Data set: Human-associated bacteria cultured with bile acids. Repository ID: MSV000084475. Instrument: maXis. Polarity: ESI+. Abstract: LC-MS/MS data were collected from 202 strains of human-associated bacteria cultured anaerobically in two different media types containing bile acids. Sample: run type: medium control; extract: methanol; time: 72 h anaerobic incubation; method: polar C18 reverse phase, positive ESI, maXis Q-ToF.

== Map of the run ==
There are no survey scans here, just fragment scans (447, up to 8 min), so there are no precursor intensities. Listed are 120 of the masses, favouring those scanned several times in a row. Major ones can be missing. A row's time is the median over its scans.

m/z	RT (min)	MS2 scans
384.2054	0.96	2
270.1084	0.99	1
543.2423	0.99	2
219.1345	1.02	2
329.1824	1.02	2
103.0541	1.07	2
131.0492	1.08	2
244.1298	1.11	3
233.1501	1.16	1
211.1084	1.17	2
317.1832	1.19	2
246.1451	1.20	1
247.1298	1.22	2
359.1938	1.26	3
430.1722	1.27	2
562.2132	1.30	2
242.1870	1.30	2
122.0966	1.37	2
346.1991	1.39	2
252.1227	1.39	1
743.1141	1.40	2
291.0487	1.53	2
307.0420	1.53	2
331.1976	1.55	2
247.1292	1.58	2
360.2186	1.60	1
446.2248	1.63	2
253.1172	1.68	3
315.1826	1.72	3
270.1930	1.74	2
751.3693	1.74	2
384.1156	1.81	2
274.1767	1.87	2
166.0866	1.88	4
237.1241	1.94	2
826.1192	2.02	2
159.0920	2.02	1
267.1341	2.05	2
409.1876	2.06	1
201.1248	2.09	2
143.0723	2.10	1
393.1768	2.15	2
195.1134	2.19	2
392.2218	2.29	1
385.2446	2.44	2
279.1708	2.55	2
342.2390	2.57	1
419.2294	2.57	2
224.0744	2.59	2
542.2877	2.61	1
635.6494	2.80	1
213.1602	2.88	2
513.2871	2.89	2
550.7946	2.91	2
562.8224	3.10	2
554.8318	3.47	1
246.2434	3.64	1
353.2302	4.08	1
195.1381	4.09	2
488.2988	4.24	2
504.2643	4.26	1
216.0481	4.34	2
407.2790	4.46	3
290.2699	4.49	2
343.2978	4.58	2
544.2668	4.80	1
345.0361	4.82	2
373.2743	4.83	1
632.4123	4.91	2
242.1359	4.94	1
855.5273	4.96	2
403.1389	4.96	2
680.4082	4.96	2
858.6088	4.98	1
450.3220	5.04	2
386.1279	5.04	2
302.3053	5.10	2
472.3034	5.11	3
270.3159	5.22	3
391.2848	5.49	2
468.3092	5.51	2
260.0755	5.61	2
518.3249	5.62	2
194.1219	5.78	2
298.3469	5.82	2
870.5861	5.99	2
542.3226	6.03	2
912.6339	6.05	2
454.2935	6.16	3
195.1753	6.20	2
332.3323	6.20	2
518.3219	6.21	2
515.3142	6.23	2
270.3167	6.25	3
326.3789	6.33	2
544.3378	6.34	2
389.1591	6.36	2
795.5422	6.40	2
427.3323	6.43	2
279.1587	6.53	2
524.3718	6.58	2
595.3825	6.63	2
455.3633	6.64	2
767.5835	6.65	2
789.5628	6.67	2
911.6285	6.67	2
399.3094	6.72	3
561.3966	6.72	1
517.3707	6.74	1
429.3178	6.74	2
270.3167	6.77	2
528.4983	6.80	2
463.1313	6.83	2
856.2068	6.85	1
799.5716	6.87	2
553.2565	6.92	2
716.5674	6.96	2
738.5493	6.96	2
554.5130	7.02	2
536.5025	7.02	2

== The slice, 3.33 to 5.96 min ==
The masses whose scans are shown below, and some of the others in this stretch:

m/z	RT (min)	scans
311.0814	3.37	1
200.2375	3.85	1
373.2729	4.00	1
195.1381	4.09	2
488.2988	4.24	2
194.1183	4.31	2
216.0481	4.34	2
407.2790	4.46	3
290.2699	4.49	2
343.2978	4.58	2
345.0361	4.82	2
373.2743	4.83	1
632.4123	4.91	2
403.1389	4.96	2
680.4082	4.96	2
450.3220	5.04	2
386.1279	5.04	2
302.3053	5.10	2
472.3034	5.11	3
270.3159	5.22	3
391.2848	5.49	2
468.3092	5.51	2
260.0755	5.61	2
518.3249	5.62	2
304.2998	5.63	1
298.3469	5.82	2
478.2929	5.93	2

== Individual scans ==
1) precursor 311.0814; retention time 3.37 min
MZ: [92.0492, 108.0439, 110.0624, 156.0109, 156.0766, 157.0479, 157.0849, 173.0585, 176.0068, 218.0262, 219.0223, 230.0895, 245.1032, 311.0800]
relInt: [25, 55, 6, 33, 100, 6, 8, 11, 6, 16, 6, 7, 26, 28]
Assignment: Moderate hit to Sulfadimethoxine, COc1cc(NS(=O)(=O)c2ccc(N)cc2)nc(OC)n1; C12H14N4O4S as [M+H]+. The formula is firmer than the structure. Alternative with the same formula: Sulfadoxine (COc1ncnc(NS(=O)(=O)c2ccc(N)cc2)c1OC). (Benzenoids > Benzene and substituted derivatives).
Fragment ions:
92.0492 C6H6N+
108.0439 C6H6NO+
156.0109 C6H6NO2S+
156.0766 C6H10N3O2+
218.0262 C11H8NO2S+
245.1032 C12H13N4O2+
311.0800 precursor

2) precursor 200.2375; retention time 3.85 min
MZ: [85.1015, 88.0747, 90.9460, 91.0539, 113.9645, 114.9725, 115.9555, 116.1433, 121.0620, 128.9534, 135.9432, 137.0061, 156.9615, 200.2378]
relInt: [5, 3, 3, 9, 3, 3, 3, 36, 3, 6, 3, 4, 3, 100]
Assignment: The ion is C13H30N+.
Fragment ions:
85.1015 C6H13+
116.1433 C7H18N+
200.2378 precursor

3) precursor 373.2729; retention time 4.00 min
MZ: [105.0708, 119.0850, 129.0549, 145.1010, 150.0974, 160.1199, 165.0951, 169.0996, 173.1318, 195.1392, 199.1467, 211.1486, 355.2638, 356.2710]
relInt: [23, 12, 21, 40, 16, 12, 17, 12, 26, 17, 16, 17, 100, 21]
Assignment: The ion is C24H37O3+.
Fragment ions:
105.0708 C8H9+
119.0850 C9H11+
129.0549 C6H9O3+
145.1010 C11H13+
173.1318 C13H17+
211.1486 C16H19+
355.2638 C24H35O2+
356.2710 C24H36O2+•
Ranked candidates for C24H40O5 [M+H-2H2O]+:
cholic acid, CC(CCC(=O)O)C1CCC2C3C(O)CC4CC(O)CCC4(C)C3CC(O)C12C 23%
other 77%

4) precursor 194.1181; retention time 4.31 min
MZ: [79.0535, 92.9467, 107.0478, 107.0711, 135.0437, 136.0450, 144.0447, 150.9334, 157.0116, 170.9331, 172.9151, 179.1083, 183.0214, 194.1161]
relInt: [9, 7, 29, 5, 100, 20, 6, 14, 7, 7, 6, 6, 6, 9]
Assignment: The ion is C11H16NO2+.
Fragment ions:
79.0535 C6H7+
135.0437 C8H7O2+
194.1161 precursor

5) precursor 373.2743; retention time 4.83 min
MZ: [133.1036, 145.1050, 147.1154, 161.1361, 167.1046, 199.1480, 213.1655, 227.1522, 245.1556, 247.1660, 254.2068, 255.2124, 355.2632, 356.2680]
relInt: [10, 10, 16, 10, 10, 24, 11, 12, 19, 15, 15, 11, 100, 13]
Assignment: The ion is C24H37O3+. Likely class: Steroids and steroid derivatives.
Fragment ions:
199.1480 C15H19+
355.2632 C24H35O2+

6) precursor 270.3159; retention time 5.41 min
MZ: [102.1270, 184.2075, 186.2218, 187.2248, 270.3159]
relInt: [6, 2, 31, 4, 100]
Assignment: The ion is C18H40N+. Likely class: Organonitrogen compounds.
Fragment ions:
102.1270 C6H16N+
186.2218 C12H28N+
270.3159 precursor

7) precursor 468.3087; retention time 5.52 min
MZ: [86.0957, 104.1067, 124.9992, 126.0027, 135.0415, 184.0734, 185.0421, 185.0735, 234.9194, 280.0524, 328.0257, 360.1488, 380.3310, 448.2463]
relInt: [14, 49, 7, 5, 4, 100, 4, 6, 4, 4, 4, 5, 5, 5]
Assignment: Level 3: LPC 14:0 | C22H46NO7P | [M+H]+.
Fragment ions:
86.0957 C5H12N+
104.1067 C5H14NO+
124.9992 C2H6O4P+
184.0734 C5H15NO4P+

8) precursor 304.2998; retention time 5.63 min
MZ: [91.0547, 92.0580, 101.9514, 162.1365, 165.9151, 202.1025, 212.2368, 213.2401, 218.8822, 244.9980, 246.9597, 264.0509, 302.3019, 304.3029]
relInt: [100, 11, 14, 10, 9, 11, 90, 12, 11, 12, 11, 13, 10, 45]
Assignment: The ion is C21H38N+. Likely class: Benzene and substituted derivatives.
Fragment ions:
91.0547 C7H7+
212.2368 C14H30N+
304.3029 precursor

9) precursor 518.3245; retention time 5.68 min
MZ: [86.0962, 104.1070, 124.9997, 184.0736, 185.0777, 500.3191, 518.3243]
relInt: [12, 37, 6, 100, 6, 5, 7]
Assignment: [M+H]+ of LPC 18:3, C26H48NO7P (rule-based lipid annotation).
Fragment ions:
86.0962 C5H12N+
104.1070 C5H14NO+
124.9997 C2H6O4P+
184.0736 C5H15NO4P+
518.3243 precursor

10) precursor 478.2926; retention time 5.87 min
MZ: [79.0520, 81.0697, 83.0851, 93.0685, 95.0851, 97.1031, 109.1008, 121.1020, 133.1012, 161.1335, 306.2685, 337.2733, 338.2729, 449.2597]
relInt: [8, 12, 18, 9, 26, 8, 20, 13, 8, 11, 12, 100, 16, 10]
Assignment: LPE 18:2, C23H44NO7P, [M+H]+; lysophosphatidylethanolamine by its class-specific fragments.
Fragment ions:
81.0697 C6H9+
83.0851 C6H11+
95.0851 C7H11+
109.1008 C8H13+
121.1020 C9H13+
133.1012 C10H13+
337.2733 C21H37O3+

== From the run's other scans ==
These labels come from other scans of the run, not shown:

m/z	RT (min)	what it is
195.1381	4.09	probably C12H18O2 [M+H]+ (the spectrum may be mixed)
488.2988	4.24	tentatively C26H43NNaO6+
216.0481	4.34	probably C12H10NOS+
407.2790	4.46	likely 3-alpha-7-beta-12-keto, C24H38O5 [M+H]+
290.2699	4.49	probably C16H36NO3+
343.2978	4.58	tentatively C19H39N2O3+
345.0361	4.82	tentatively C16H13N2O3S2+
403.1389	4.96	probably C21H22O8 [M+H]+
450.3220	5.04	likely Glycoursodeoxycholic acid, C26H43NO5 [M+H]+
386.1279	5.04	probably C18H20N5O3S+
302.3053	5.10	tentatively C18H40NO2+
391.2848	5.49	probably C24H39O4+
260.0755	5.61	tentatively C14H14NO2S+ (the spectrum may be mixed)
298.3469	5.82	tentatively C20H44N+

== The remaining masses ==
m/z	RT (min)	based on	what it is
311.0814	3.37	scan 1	tentatively Sulfadimethoxine or an isomer, C12H14N4O4S [M+H]+, often an added standard
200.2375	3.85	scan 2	C13H30N+
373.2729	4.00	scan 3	C24H37O3+
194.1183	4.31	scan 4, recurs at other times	C11H16NO2+ (perhaps background, or a peak's tail)
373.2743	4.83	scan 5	C24H37O3+
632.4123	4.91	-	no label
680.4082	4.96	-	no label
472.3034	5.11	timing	probably [M+Na]+ of the molecule that gives 450.3220 (likely Glycoursodeoxycholic acid)
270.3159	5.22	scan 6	C18H40N+
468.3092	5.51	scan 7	LPC 14:0, C22H46NO7P [M+H]+
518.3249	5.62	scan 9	LPC 18:3, C26H48NO7P [M+H]+
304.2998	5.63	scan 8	C21H38N+
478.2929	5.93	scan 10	LPE 18:2, C23H44NO7P [M+H]+

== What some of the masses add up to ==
- At 5.04 min, 2 masses probably come from one molecule, likely Glycoursodeoxycholic acid (C26H43NO5): 450.3220 [M+H]+ and 472.3034 [M+Na]+.